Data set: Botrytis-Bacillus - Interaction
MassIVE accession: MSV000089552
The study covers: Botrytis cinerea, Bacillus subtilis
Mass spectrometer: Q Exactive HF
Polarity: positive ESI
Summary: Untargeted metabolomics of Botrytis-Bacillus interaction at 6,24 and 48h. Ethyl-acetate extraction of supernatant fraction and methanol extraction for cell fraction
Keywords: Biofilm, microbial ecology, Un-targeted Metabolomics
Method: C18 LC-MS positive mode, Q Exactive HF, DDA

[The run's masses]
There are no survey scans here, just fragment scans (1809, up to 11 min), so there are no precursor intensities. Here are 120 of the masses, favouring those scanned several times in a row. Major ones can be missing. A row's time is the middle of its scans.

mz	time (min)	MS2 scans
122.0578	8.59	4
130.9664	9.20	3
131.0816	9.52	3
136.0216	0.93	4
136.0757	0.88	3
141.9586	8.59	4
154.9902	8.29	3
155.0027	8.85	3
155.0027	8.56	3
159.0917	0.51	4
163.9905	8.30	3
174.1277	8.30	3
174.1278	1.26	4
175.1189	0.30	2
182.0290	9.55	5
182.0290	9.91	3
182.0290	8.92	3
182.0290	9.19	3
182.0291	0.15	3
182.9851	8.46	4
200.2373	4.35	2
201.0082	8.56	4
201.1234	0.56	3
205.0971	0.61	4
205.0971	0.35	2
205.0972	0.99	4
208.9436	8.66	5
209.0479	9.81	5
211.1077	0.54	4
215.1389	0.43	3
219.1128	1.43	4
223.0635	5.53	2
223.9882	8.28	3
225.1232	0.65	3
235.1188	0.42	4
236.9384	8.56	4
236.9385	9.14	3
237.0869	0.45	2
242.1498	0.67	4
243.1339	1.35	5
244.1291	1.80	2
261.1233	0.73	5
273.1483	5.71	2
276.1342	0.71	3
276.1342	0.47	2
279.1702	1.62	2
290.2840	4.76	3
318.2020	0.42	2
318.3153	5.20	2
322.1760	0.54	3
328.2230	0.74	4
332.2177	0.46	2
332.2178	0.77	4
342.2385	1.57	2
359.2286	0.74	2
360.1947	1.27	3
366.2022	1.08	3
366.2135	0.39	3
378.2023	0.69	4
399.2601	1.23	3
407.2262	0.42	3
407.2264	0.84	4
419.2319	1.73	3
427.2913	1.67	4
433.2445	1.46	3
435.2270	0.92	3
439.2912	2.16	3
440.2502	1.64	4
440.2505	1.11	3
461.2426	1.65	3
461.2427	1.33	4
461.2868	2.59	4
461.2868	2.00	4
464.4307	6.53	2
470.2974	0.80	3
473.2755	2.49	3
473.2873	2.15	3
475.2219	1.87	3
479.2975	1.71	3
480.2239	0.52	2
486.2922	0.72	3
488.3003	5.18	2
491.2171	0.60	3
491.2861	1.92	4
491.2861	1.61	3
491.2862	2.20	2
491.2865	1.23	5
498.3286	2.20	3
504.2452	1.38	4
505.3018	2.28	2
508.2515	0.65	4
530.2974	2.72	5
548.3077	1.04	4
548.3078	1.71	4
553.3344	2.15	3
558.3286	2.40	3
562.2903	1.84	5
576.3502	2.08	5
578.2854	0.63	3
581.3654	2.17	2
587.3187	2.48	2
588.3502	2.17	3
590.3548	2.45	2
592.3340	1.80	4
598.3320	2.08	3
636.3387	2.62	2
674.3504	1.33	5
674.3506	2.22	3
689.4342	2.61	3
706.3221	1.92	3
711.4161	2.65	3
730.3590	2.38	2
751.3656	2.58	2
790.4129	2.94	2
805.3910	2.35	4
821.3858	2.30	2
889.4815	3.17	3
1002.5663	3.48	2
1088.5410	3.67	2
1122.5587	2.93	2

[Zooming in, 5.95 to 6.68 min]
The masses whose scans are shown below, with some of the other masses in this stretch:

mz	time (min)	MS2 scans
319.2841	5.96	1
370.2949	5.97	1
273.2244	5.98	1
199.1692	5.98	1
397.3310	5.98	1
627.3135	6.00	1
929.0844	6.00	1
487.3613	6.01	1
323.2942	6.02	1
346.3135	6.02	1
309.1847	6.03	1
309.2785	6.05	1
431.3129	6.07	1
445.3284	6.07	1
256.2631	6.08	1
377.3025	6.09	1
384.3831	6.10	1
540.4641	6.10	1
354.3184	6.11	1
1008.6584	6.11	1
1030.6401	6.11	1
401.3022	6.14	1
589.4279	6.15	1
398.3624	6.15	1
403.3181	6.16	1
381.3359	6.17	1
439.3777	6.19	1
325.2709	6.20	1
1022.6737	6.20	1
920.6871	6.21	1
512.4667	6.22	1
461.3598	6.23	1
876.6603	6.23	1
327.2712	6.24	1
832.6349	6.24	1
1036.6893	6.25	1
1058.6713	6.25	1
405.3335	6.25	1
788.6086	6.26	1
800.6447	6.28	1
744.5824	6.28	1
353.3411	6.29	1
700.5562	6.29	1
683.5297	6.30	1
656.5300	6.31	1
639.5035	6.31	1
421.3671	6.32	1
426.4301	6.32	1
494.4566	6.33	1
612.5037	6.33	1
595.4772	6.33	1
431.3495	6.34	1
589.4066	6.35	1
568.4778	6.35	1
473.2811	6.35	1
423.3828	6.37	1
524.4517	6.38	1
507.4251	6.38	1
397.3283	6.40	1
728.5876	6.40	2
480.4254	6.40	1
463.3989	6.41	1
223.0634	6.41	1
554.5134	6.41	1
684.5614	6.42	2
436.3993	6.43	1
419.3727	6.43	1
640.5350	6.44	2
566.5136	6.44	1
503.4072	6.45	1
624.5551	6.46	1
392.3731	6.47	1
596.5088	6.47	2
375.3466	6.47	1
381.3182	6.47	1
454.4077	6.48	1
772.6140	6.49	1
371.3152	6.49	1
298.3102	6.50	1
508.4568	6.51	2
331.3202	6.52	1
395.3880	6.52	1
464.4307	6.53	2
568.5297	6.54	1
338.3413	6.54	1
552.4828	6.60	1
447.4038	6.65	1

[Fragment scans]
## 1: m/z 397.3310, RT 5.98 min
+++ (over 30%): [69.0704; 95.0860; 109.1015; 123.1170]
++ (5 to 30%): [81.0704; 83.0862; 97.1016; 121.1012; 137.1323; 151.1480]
Ion C24H45O4+, likely [M+H]+ of C24H44O4; structure open. (p = 0.82).
Fragment ions:
151.1480: C11H19+
137.1323: C10H17+
123.1170: C9H15+
121.1012: C9H13+
109.1015: C8H13+
97.1016: C7H13+
95.0860: C7H11+
83.0862: C6H11+
81.0704: C6H9+
69.0704: C5H9+

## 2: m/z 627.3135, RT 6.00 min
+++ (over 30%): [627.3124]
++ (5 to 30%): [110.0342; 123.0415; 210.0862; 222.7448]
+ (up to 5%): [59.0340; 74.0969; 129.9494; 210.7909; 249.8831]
Fragments with one fitting formula: 74.0969 C4H12N+. No formula scored well. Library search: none.

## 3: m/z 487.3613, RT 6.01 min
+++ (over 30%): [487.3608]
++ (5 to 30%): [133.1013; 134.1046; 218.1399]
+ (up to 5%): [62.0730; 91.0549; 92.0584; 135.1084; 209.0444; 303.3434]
Ion formula probably C25H52NaO7+. Another ion of the same compound would help confirm this.

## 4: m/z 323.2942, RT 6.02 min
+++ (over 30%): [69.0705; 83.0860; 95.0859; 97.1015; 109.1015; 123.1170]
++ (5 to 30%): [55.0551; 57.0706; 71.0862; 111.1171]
Ion formula C21H39O2+; adduct and structure open. (p = 0.97).
Fragment ions:
123.1170: C9H15+
111.1171: C8H15+
109.1015: C8H13+
97.1015: C7H13+
95.0859: C7H11+
83.0860: C6H11+
71.0862: C5H11+
69.0705: C5H9+
57.0706: C4H9+
55.0551: C4H7+

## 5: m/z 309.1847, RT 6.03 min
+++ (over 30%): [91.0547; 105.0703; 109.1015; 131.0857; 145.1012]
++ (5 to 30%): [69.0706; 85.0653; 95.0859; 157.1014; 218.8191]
Ion formula C21H25O2+; adduct and structure open. (p = 1.00).
Fragment ions:
157.1014: C12H13+
145.1012: C11H13+
131.0857: C10H11+
109.1015: C8H13+
105.0703: C8H9+
95.0859: C7H11+
91.0547: C7H7+
85.0653: C5H9O+
69.0706: C5H9+

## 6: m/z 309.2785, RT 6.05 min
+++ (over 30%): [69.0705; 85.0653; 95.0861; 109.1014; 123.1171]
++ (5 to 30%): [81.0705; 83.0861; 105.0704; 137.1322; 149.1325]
Ion formula C20H37O2+; adduct and structure open. (p = 1.00).
Fragment ions:
149.1325: C11H17+
137.1322: C10H17+
123.1171: C9H15+
109.1014: C8H13+
105.0704: C8H9+
95.0861: C7H11+
85.0653: C5H9O+
83.0861: C6H11+
81.0705: C6H9+
69.0705: C5H9+

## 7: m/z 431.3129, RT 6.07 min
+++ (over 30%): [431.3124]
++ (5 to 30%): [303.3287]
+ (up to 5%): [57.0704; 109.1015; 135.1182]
Ion formula probably C25H44NaO4+. Another ion of the same compound would help confirm this.

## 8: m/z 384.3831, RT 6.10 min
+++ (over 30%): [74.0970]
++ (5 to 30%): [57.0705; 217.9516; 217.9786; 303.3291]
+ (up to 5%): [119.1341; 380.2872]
Ion formula C24H50NO2+; adduct and structure open. (p = 0.97).
Fragment ions:
74.0970: C4H12N+
57.0705: C4H9+

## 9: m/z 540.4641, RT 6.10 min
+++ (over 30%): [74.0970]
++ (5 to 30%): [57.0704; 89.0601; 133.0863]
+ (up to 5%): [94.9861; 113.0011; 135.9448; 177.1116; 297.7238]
Fragments with one fitting formula: 133.0863 C6H13O3+, 89.0601 C4H9O2+, 74.0970 C4H12N+, 57.0704 C4H9+. Often a marker: 133.0863 (polyethylene glycol unit), 89.0601 (polyethylene glycol unit); isomers are possible. No formula scored well. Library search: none.

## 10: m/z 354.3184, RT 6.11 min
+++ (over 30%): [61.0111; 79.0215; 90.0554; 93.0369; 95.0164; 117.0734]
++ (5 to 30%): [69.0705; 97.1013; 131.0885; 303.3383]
Fragments with one fitting formula: 97.1013 C7H13+, 90.0554 C3H8NO2+. No formula scored well. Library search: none.

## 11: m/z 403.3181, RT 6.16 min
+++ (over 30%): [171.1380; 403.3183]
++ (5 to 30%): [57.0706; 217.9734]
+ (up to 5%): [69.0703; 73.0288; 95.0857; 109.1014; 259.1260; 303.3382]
Ion formula C24H44NaO3+; adduct and structure open. Another ion of the same compound would help confirm this. (p = 0.92).
Fragment ions:
403.3183: C24H44NaO3+ (precursor)
171.1380: C10H19O2+
109.1014: C8H13+
95.0857: C7H11+
73.0288: C3H5O2+
69.0703: C5H9+
57.0706: C4H9+

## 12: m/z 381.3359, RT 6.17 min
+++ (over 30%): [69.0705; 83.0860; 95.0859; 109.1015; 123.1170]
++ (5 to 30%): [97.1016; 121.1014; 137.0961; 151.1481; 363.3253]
Ion formula C24H45O3+; adduct and structure open. (p = 0.94).
Fragment ions:
363.3253: C24H43O2+ (loss of H2O)
151.1481: C11H19+
137.0961: C9H13O+
123.1170: C9H15+
121.1014: C9H13+
109.1015: C8H13+
97.1016: C7H13+
95.0859: C7H11+
83.0860: C6H11+
69.0705: C5H9+

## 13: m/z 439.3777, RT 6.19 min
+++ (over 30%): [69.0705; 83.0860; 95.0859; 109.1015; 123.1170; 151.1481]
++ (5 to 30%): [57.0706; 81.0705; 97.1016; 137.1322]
Ion C27H51O4+, likely [M+H]+ of C27H50O4; structure open. (p = 0.81).
Fragment ions:
151.1481: C11H19+
137.1322: C10H17+
123.1170: C9H15+
109.1015: C8H13+
97.1016: C7H13+
95.0859: C7H11+
83.0860: C6H11+
81.0705: C6H9+
69.0705: C5H9+
57.0706: C4H9+

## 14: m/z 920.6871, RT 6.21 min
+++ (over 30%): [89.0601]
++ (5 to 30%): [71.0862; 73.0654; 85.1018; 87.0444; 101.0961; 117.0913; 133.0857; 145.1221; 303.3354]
[M+NH4]+ of C46H94O16; probably CCCCCCCCCCCCCCCCOCCOCCOCCOCCOCCOCCOCCOCCOCCOCCOCCOCCOCCOCCOCCO or a near isomer. (p = 0.70).
Fragment ions:
145.1221: C8H17O2+
133.0857: C6H13O3+
117.0913: C6H13O2+
101.0961: C6H13O+
89.0601: C4H9O2+
87.0444: C4H7O2+
85.1018: C6H13+
73.0654: C4H9O+
71.0862: C5H11+

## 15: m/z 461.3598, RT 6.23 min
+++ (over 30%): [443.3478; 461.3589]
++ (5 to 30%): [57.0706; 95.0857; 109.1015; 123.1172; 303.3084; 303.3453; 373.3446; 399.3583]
Elutes with scan 13, and the two masses fit one molecule, C27H50O4, as [M+H]+ there and [M+Na]+ here. So this ion is probably C27H50NaO4+.

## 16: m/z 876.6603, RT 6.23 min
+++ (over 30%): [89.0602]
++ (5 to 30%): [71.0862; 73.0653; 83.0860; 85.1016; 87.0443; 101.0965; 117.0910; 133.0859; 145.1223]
Tentatively CCCCCCCCCCCCCCCCOCCOCCOCCOCCOCCOCCOCCOCCOCCOCCOCCOCCOCCOCCO or a related isomer (C44H90O15, [M+NH4]+). (p = 0.59). Likely class: Organooxygen compounds.
Fragment ions:
145.1223: C8H17O2+
133.0859: C6H13O3+
117.0910: C6H13O2+
101.0965: C6H13O+
89.0602: C4H9O2+
87.0443: C4H7O2+
85.1016: C6H13+
83.0860: C6H11+
73.0653: C4H9O+
71.0862: C5H11+

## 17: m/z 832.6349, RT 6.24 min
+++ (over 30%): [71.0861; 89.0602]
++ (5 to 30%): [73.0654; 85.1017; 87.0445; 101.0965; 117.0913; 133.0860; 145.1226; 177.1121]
Tentatively CCCCCCCCCCCCCCCCOCCOCCOCCOCCOCCOCCOCCOCCOCCOCCOCCOCCOCCO or a related isomer (C42H86O14, [M+NH4]+). (p = 0.56). Likely class: Organooxygen compounds.
Fragment ions:
177.1121: C8H17O4+
145.1226: C8H17O2+
133.0860: C6H13O3+
117.0913: C6H13O2+
101.0965: C6H13O+
89.0602: C4H9O2+
87.0445: C4H7O2+
85.1017: C6H13+
73.0654: C4H9O+
71.0861: C5H11+

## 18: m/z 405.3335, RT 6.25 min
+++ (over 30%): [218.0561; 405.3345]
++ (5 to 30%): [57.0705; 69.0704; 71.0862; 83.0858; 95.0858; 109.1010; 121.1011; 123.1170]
Fragments with one fitting formula: 123.1170 C9H15+, 121.1011 C9H13+, 109.1010 C8H13+, 95.0858 C7H11+, 83.0858 C6H11+, 69.0704 C5H9+. No formula scored well. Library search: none.

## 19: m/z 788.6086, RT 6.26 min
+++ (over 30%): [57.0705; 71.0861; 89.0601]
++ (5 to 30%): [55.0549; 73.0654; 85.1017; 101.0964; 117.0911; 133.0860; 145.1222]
Tentatively CCCCCCCCCCCCCCCCOCCOCCOCCOCCOCCOCCOCCOCCOCCOCCOCCOCCO or a related isomer (C40H82O13, [M+NH4]+). (p = 0.52). Likely class: Organooxygen compounds.
Fragment ions:
145.1222: C8H17O2+
133.0860: C6H13O3+
117.0911: C6H13O2+
101.0964: C6H13O+
89.0601: C4H9O2+
85.1017: C6H13+
73.0654: C4H9O+
71.0861: C5H11+
57.0705: C4H9+
55.0549: C4H7+

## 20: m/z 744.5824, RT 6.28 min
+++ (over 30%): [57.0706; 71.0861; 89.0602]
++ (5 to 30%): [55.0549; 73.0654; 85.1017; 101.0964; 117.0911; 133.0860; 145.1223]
Ion C38H82NO12+, likely [M+NH4]+ of C38H78O12; structure open. (p = 0.96). Likely class: Organooxygen compounds.
Fragment ions:
145.1223: C8H17O2+
133.0860: C6H13O3+
117.0911: C6H13O2+
101.0964: C6H13O+
89.0602: C4H9O2+
85.1017: C6H13+
73.0654: C4H9O+
71.0861: C5H11+
57.0706: C4H9+
55.0549: C4H7+
Possible structures for C38H78O12 [M+NH4]+ (probability):
CCCCCCCCCCCCCCCCOCCOCCOCCOCCOCCOCCOCCOCCOCCOCCOCCO, p=44%
not listed, p=56%

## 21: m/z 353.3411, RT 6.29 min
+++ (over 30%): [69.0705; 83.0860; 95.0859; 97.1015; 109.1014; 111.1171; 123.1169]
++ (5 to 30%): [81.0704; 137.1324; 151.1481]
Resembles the [M+H]+ spectrum of FA 22:1 (m/z 339.3258); the precursor differs by +CH2. 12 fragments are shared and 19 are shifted. Ion C23H45O2+, neutral C23H44O2. Likely change: one more CH2 (methylated form or homolog).
Fragment ions:
151.1481: C11H19+
137.1324: C10H17+
123.1169: C9H15+
111.1171: C8H15+
109.1014: C8H13+
97.1015: C7H13+
95.0859: C7H11+
83.0860: C6H11+
81.0704: C6H9+
69.0705: C5H9+

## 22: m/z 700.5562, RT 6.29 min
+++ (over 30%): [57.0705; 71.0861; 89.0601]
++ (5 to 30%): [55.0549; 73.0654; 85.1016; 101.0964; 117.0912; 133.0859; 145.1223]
Tentatively CCCCCCCCCCCCCCCCOCCOCCOCCOCCOCCOCCOCCOCCOCCOCCO or a related isomer (C36H74O11, [M+NH4]+). (p = 0.50). Likely class: Organooxygen compounds.
Fragment ions:
145.1223: C8H17O2+
133.0859: C6H13O3+
117.0912: C6H13O2+
101.0964: C6H13O+
89.0601: C4H9O2+
85.1016: C6H13+
73.0654: C4H9O+
71.0861: C5H11+
57.0705: C4H9+
55.0549: C4H7+

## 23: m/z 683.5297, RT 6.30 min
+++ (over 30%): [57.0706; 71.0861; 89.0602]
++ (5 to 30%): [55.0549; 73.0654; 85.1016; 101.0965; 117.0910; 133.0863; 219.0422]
Comes out with scan 22, and together they fit one molecule, C36H74O11, as [M+NH4]+ there and [M+H]+ here. That would make the ion C36H75O11+.
Fragment ions:
133.0863: C6H13O3+
117.0910: C6H13O2+
101.0965: C6H13O+
89.0602: C4H9O2+
85.1016: C6H13+
73.0654: C4H9O+
71.0861: C5H11+
57.0706: C4H9+
55.0549: C4H7+

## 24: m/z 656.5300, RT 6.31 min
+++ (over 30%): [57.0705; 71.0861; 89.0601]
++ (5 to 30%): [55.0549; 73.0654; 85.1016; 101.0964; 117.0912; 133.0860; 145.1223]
[M+NH4]+ of C34H70O10; probably CCCCCCCCCCCCCCCCOCCOCCOCCOCCOCCOCCOCCOCCOCCO or a near isomer. (p = 0.70). Likely class: Organooxygen compounds.
Fragment ions:
145.1223: C8H17O2+
117.0912: C6H13O2+
101.0964: C6H13O+
85.1016: C6H13+
73.0654: C4H9O+
71.0861: C5H11+
57.0705: C4H9+
55.0549: C4H7+

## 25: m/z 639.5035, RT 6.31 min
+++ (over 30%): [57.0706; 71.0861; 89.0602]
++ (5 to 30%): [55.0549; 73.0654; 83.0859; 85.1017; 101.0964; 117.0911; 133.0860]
Appears at about the same time as scan 24, and the two masses fit one molecule, C34H70O10, as [M+NH4]+ there and [M+H]+ here. Tentatively CCCCCCCCCCCCCCCCOCCOCCOCCOCCOCCOCCOCCOCCOCCO or a related isomer (C34H70O10, [M+H]+). (p = 0.51). Likely class: Organooxygen compounds.
Fragment ions:
117.0911: C6H13O2+
101.0964: C6H13O+
85.1017: C6H13+
83.0859: C6H11+
73.0654: C4H9O+
71.0861: C5H11+
57.0706: C4H9+
55.0549: C4H7+

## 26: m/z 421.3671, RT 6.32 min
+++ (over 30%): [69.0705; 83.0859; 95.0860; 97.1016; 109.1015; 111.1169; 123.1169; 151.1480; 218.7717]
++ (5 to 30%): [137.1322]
Ion formula C27H49O3+; adduct and structure open. (p = 0.98).
Fragment ions:
151.1480: C11H19+
137.1322: C10H17+
123.1169: C9H15+
111.1169: C8H15+
109.1015: C8H13+
97.1016: C7H13+
95.0860: C7H11+
83.0859: C6H11+
69.0705: C5H9+

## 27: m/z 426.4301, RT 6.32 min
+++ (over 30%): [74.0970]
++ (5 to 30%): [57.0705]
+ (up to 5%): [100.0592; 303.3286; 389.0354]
Ion formula probably C27H56NO2+. (p = 0.84).
Fragment ions:
74.0970: C4H12N+
57.0705: C4H9+
Possible structures for C27H52O2 [M+NH4]+ (probability):
nonyl (Z)-octadec-9-enoate, CCCCCCCCC=CCCCCCCCC(=O)OCCCCCCCCC, p=11%
6-methylheptyl 9-methyl-2-(6-methylheptyl)dec-2-enoate, CC(C)CCCCCC=C(CCCCCC(C)C)C(=O)OCCCCCC(C)C, p=4%
not listed, p=85%

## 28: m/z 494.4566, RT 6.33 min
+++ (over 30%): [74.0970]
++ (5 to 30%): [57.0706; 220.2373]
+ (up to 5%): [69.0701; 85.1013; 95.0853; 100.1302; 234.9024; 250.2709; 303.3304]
Ion formula probably C31H60NO3+. (p = 0.69).
Fragment ions:
74.0970: C4H12N+
57.0706: C4H9+

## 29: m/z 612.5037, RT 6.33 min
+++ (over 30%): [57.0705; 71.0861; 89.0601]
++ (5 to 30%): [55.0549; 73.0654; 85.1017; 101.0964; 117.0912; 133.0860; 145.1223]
Tentatively CCCCCCCCCCCCOCCOCCOCCOCCOCCOCCOCCOCCOCCCC or a related isomer (C32H66O9, [M+NH4]+). (p = 0.66). Likely class: Organooxygen compounds.
Fragment ions:
145.1223: C8H17O2+
117.0912: C6H13O2+
101.0964: C6H13O+
85.1017: C6H13+
73.0654: C4H9O+
71.0861: C5H11+
57.0705: C4H9+
55.0549: C4H7+

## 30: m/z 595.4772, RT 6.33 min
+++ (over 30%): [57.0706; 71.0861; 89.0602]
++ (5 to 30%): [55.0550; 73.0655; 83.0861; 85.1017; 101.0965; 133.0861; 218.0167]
Comes out with scan 29, and together they fit one molecule, C32H66O9, as [M+NH4]+ there and [M+H]+ here. That would make the ion C32H67O9+.
Fragment ions:
101.0965: C6H13O+
85.1017: C6H13+
83.0861: C6H11+
73.0655: C4H9O+
71.0861: C5H11+
57.0706: C4H9+
55.0550: C4H7+

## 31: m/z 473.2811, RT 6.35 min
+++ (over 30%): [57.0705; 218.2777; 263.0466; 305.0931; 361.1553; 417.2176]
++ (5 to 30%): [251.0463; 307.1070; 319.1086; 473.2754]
Ion C28H42O4P+, likely [M+H]+ of C28H41O4P; structure open.

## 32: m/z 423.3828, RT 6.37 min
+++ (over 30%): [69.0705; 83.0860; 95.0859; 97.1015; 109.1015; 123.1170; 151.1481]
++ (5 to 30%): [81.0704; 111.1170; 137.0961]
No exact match. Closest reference: MG 18:1 ([M+H-H2O]+ 339.2894), shifted by +84.0939 (+C6H12). (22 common, 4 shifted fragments) Ion formula C27H51O3+. Suggests C6H12 more (longer chain). Treat the relationship as a lead only.
Fragment ions:
151.1481: C11H19+
123.1170: C9H15+
111.1170: C8H15+
109.1015: C8H13+
97.1015: C7H13+
95.0859: C7H11+
83.0860: C6H11+
81.0704: C6H9+
69.0705: C5H9+

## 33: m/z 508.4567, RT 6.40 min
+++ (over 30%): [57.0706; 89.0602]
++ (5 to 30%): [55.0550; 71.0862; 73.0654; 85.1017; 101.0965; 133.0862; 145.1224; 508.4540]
Ion C28H62NO6+, likely [M+NH4]+ of C28H58O6; structure open. (p = 0.91). Likely class: Organooxygen compounds.
Fragment ions:
508.4540: C28H62NO6+ (precursor)
145.1224: C8H17O2+
101.0965: C6H13O+
85.1017: C6H13+
73.0654: C4H9O+
71.0862: C5H11+
57.0706: C4H9+
55.0550: C4H7+
Possible structures for C28H58O6 [M+NH4]+ (probability):
2-[2-[2-[2-(2-octadecoxyethoxy)ethoxy]ethoxy]ethoxy]ethanol, CCCCCCCCCCCCCCCCCCOCCOCCOCCOCCOCCO, p=49%
not listed, p=51%

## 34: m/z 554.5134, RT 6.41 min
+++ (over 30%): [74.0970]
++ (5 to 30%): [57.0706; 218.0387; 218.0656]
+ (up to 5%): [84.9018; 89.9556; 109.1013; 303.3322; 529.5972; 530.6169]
Ion formula probably C34H68NO4+. (p = 0.56).
Fragment ions:
57.0706: C4H9+

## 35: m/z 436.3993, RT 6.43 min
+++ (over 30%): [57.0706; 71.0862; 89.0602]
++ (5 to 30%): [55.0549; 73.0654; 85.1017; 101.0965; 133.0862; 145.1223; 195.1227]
Tentatively 1-[2-[2-[2-(2-butoxyethoxy)ethoxy]ethoxy]ethoxy]dodecane, CCCCCCCCCCCCOCCOCCOCCOCCOCCCC or a related isomer (C24H50O5, [M+NH4]+). (p = 0.66). Likely class: Organooxygen compounds.
Fragment ions:
195.1227: C8H19O5+
145.1223: C8H17O2+
101.0965: C6H13O+
85.1017: C6H13+
73.0654: C4H9O+
71.0862: C5H11+
57.0706: C4H9+
55.0549: C4H7+

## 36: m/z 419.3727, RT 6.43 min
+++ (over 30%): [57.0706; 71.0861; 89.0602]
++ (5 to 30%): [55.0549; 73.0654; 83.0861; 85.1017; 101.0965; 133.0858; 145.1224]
Elutes with scan 35, and together they fit one molecule, C24H50O5, as [M+NH4]+ there and [M+H]+ here. So this ion is probably C24H51O5+.
Fragment ions:
145.1224: C8H17O2+
101.0965: C6H13O+
85.1017: C6H13+
83.0861: C6H11+
73.0654: C4H9O+
71.0861: C5H11+
57.0706: C4H9+
55.0549: C4H7+
Possible structures for C24H50O5 [M+H]+ (probability):
2-[2-[2-(2-hexadecoxyethoxy)ethoxy]ethoxy]ethanol, CCCCCCCCCCCCCCCCOCCOCCOCCOCCO, p=49%
not listed, p=51%

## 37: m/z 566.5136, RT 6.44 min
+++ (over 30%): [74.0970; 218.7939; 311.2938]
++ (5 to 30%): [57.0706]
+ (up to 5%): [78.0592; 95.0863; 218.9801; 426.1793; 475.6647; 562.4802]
Ion formula probably C35H68NO4+. (p = 0.69).
Fragment ions:
74.0970: C4H12N+
57.0706: C4H9+

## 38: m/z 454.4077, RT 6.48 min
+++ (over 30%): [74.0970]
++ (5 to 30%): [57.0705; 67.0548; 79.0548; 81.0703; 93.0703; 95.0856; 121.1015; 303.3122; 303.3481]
Fragments with one fitting formula: 121.1015 C9H13+, 95.0856 C7H11+, 93.0703 C7H9+, 81.0703 C6H9+, 79.0548 C6H7+, 67.0548 C5H7+. No formula scored well. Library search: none.

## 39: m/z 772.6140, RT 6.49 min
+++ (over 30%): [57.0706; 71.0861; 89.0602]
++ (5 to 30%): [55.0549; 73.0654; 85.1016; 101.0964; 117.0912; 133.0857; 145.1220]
Tentatively CCCCCCCCCCCCCCCCCCOCCOCCOCCOCCOCCOCCOCCOCCOCCOCCOCCO or a related isomer (C40H82O12, [M+NH4]+). (p = 0.58). Likely class: Organooxygen compounds.
Fragment ions:
145.1220: C8H17O2+
133.0857: C6H13O3+
117.0912: C6H13O2+
101.0964: C6H13O+
89.0602: C4H9O2+
85.1016: C6H13+
73.0654: C4H9O+
71.0861: C5H11+
57.0706: C4H9+
55.0549: C4H7+

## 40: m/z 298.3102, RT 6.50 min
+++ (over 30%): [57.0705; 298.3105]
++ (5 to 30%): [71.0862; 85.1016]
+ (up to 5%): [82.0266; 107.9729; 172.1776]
Ion formula C19H40NO+; adduct and structure open. (p = 1.00).
Fragment ions:
298.3105: C19H40NO+ (precursor)
85.1016: C6H13+
71.0862: C5H11+
57.0705: C4H9+

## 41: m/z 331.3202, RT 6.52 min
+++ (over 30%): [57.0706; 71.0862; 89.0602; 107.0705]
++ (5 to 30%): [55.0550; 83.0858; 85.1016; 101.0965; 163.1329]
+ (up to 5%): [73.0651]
Ion C20H43O3+, likely [M+H]+ of C20H42O3; structure open. (p = 0.99). Likely class: Organooxygen compounds.
Fragment ions:
163.1329: C8H19O3+
107.0705: C4H11O3+
101.0965: C6H13O+
85.1016: C6H13+
83.0858: C6H11+
73.0651: C4H9O+
71.0862: C5H11+
57.0706: C4H9+
55.0550: C4H7+
Possible structures for C20H42O3 [M+H]+ (probability):
1-[2-(2-butoxyethoxy)ethoxy]dodecane, CCCCCCCCCCCCOCCOCCOCCCC, p=49%
2-(2-hexadecoxyethoxy)ethanol, CCCCCCCCCCCCCCCCOCCOCCO, p=9%
not listed, p=42%

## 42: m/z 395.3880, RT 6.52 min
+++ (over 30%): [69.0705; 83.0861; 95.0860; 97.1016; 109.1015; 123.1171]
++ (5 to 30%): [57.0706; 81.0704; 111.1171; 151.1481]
Ion formula C26H51O2+; adduct and structure open. (p = 0.98).
Fragment ions:
151.1481: C11H19+
123.1171: C9H15+
111.1171: C8H15+
109.1015: C8H13+
97.1016: C7H13+
95.0860: C7H11+
83.0861: C6H11+
81.0704: C6H9+
69.0705: C5H9+
57.0706: C4H9+

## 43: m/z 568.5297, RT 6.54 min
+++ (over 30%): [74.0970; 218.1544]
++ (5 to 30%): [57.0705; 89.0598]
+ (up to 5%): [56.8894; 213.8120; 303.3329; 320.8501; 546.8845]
Ion formula probably C35H70NO4+. (p = 0.89).
Fragment ions:
218.1544: C14H20NO+
74.0970: C4H12N+
57.0705: C4H9+

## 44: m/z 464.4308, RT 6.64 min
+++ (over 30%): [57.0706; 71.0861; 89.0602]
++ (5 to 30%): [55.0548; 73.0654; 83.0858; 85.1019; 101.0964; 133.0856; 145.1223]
Ion C26H58NO5+, likely [M+NH4]+ of C26H54O5; structure open. (p = 0.95). Likely class: Organooxygen compounds.
Fragment ions:
145.1223: C8H17O2+
101.0964: C6H13O+
85.1019: C6H13+
83.0858: C6H11+
73.0654: C4H9O+
71.0861: C5H11+
57.0706: C4H9+
55.0548: C4H7+
Possible structures for C26H54O5 [M+NH4]+ (probability):
CCCCCCCCCCCCCCOCCOCCOCCOCCOCCCC (in silico), p=20%
not listed, p=80%

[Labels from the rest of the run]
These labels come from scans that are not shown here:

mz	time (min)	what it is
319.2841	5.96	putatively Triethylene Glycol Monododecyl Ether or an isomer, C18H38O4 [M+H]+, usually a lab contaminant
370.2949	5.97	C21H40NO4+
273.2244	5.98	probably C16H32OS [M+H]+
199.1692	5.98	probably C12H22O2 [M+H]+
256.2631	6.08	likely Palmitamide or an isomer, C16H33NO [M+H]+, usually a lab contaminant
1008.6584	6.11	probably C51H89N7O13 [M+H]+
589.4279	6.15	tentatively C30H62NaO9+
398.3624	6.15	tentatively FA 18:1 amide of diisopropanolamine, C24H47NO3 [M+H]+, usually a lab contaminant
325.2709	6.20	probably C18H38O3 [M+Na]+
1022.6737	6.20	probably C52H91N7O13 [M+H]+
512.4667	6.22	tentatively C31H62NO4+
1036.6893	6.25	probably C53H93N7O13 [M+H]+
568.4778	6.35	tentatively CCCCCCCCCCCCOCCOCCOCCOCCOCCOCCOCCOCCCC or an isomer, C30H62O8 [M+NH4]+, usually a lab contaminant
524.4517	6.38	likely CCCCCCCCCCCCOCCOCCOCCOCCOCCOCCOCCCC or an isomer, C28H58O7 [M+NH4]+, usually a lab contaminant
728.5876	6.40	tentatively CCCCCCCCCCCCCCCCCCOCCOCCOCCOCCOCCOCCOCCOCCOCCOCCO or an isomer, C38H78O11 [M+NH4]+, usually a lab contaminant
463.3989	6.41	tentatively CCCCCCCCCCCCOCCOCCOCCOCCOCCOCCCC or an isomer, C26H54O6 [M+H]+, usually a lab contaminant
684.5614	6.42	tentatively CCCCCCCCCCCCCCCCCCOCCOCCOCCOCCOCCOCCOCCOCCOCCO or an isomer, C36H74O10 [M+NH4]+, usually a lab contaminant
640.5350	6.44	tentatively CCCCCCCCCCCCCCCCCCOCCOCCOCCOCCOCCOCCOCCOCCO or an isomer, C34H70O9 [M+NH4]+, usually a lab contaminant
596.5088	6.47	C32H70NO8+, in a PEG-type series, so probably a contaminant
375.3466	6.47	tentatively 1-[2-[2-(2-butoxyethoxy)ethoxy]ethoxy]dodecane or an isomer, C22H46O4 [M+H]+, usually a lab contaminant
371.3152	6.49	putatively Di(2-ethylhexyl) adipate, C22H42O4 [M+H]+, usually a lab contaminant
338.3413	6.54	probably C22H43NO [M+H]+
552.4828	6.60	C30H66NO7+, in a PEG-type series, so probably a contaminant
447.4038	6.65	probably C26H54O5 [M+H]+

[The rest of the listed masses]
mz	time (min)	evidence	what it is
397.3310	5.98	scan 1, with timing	probably [2M+H]+ of the molecule that gives 199.1692 (C12H22O2)
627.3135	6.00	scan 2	not assigned
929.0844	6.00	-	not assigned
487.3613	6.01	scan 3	tentatively C25H52NaO7+
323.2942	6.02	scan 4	C21H39O2+
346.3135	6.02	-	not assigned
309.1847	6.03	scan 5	C21H25O2+
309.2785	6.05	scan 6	C20H37O2+
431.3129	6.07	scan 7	tentatively C25H44NaO4+
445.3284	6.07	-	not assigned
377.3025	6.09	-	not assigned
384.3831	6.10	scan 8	C24H50NO2+
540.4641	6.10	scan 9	not assigned
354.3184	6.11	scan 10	not assigned
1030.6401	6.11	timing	probably [M+Na]+ of the molecule that gives 1008.6584 (C51H89N7O13)
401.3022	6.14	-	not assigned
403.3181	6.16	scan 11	probably C24H44NaO3+
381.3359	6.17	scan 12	C24H45O3+
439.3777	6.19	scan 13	probably C27H50O4 [M+H]+
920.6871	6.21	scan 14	likely CCCCCCCCCCCCCCCCOCCOCCOCCOCCOCCOCCOCCOCCOCCOCCOCCOCCOCCOCCOCCO or an isomer, C46H94O16 [M+NH4]+, usually a lab contaminant
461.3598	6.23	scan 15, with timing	probably [M+Na]+ of the molecule that gives 439.3777 (C27H50O4)
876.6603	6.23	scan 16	tentatively CCCCCCCCCCCCCCCCOCCOCCOCCOCCOCCOCCOCCOCCOCCOCCOCCOCCOCCOCCO or an isomer, C44H90O15 [M+NH4]+, usually a lab contaminant
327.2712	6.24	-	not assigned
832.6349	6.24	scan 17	tentatively CCCCCCCCCCCCCCCCOCCOCCOCCOCCOCCOCCOCCOCCOCCOCCOCCOCCOCCO or an isomer, C42H86O14 [M+NH4]+, usually a lab contaminant
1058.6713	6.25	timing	probably [M+Na]+ of the molecule that gives 1036.6893 (C53H93N7O13)
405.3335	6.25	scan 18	not assigned
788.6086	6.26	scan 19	tentatively CCCCCCCCCCCCCCCCOCCOCCOCCOCCOCCOCCOCCOCCOCCOCCOCCOCCO or an isomer, C40H82O13 [M+NH4]+, usually a lab contaminant
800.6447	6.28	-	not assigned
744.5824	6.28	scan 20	probably C38H78O12 [M+NH4]+, in a PEG-type series, so probably a contaminant
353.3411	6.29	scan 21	probably C23H44O2 [M+H]+
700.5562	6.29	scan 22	tentatively CCCCCCCCCCCCCCCCOCCOCCOCCOCCOCCOCCOCCOCCOCCOCCO or an isomer, C36H74O11 [M+NH4]+, usually a lab contaminant
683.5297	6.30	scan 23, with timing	probably [M+H]+ of the molecule that gives 700.5562 (C36H74O11), usually a lab contaminant
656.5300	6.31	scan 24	likely CCCCCCCCCCCCCCCCOCCOCCOCCOCCOCCOCCOCCOCCOCCO or an isomer, C34H70O10 [M+NH4]+, usually a lab contaminant
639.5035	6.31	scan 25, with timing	probably [M+H]+ of the molecule that gives 656.5300 (likely CCCCCCCCCCCCCCCCOCCOCCOCCOCCOCCOCCOCCOCCOCCO or an isomer), usually a lab contaminant
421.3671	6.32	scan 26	C27H49O3+
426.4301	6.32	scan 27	tentatively C27H56NO2+
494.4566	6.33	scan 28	tentatively C31H60NO3+
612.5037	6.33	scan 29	tentatively CCCCCCCCCCCCOCCOCCOCCOCCOCCOCCOCCOCCOCCCC or an isomer, C32H66O9 [M+NH4]+, usually a lab contaminant
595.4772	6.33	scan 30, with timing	probably [M+H]+ of the molecule that gives 612.5037 (tentatively CCCCCCCCCCCCOCCOCCOCCOCCOCCOCCOCCOCCOCCCC or an isomer), usually a lab contaminant
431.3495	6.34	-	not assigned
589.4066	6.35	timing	probably [M+K]+ of the molecule that gives 568.4778 (tentatively CCCCCCCCCCCCOCCOCCOCCOCCOCCOCCOCCOCCCC or an isomer), usually a lab contaminant
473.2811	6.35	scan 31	probably C28H41O4P [M+H]+
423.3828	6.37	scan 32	C27H51O3+
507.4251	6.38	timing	probably [M+H]+ of the molecule that gives 524.4517 (likely CCCCCCCCCCCCOCCOCCOCCOCCOCCOCCOCCCC or an isomer), usually a lab contaminant
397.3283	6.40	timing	probably [M+Na]+ of the molecule that gives 375.3466 (C22H46O4), usually a lab contaminant
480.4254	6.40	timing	probably [M+NH4]+ of the molecule that gives 463.3989 (tentatively CCCCCCCCCCCCOCCOCCOCCOCCOCCOCCCC or an isomer), usually a lab contaminant
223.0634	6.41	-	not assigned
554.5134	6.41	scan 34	tentatively C34H68NO4+
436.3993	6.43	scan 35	tentatively 1-[2-[2-[2-(2-butoxyethoxy)ethoxy]ethoxy]ethoxy]dodecane or an isomer, C24H50O5 [M+NH4]+, usually a lab contaminant
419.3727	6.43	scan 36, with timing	probably [M+H]+ of the molecule that gives 436.3993 (C24H50O5), usually a lab contaminant
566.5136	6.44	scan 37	tentatively C35H68NO4+
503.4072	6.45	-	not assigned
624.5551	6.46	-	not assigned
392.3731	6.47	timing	probably [M+NH4]+ of the molecule that gives 375.3466 (C22H46O4), usually a lab contaminant
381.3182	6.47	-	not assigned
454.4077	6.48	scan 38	not assigned
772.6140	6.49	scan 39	tentatively CCCCCCCCCCCCCCCCCCOCCOCCOCCOCCOCCOCCOCCOCCOCCOCCOCCO or an isomer, C40H82O12 [M+NH4]+, usually a lab contaminant
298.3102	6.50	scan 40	C19H40NO+
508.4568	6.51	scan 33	probably C28H58O6 [M+NH4]+, in a PEG-type series, so probably a contaminant
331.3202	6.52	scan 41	probably C20H42O3 [M+H]+, in a PEG-type series, so probably a contaminant
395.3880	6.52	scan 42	C26H51O2+
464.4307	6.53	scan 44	probably C26H54O5 [M+NH4]+, in a PEG-type series, so probably a contaminant
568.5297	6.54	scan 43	tentatively C35H70NO4+

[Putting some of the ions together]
- At 5.98 min, 2 masses probably come from one molecule, C12H22O2: 199.1692 [M+H]+ and 397.3310 [2M+H]+.
- At 6.11 min, 2 masses probably come from one molecule, C51H89N7O13: 1008.6584 [M+H]+ and 1030.6401 [M+Na]+.
- At 6.19 min, 2 masses probably come from one molecule, C27H50O4: 439.3777 [M+H]+ and 461.3598 [M+Na]+.
- At 6.25 min, 2 masses probably come from one molecule, C53H93N7O13: 1036.6893 [M+H]+ and 1058.6713 [M+Na]+.
- At 6.29 min, 2 masses probably come from one molecule, tentatively CCCCCCCCCCCCCCCCOCCOCCOCCOCCOCCOCCOCCOCCOCCOCCO or an isomer (C36H74O11), usually a lab contaminant: 700.5562 [M+NH4]+ and 683.5297 [M+H]+.
- At 6.31 min, 2 masses probably come from one molecule, likely CCCCCCCCCCCCCCCCOCCOCCOCCOCCOCCOCCOCCOCCOCCO or an isomer (C34H70O10), usually a lab contaminant: 656.5300 [M+NH4]+ and 639.5035 [M+H]+.
- At 6.33 min, 2 masses probably come from one molecule, tentatively CCCCCCCCCCCCOCCOCCOCCOCCOCCOCCOCCOCCOCCCC or an isomer (C32H66O9), usually a lab contaminant: 612.5037 [M+NH4]+ and 595.4772 [M+H]+.
- At 6.35 min, 2 masses probably come from one molecule, tentatively CCCCCCCCCCCCOCCOCCOCCOCCOCCOCCOCCOCCCC or an isomer (C30H62O8), usually a lab contaminant: 568.4778 [M+NH4]+ and 589.4066 [M+K]+.
- At 6.38 min, 2 masses probably come from one molecule, likely CCCCCCCCCCCCOCCOCCOCCOCCOCCOCCOCCCC or an isomer (C28H58O7), usually a lab contaminant: 524.4517 [M+NH4]+ and 507.4251 [M+H]+.
- At 6.41 min, 2 masses probably come from one molecule, tentatively CCCCCCCCCCCCOCCOCCOCCOCCOCCOCCCC or an isomer (C26H54O6), usually a lab contaminant: 463.3989 [M+H]+ and 480.4254 [M+NH4]+.
- At 6.43 min, 2 masses probably come from one molecule, tentatively 1-[2-[2-[2-(2-butoxyethoxy)ethoxy]ethoxy]ethoxy]dodecane or an isomer (C24H50O5), usually a lab contaminant: 436.3993 [M+NH4]+ and 419.3727 [M+H]+.
- At 6.47 min, 3 masses probably come from one molecule, tentatively 1-[2-[2-(2-butoxyethoxy)ethoxy]ethoxy]dodecane or an isomer (C22H46O4), usually a lab contaminant: 375.3466 [M+H]+, 397.3283 [M+Na]+ and 392.3731 [M+NH4]+.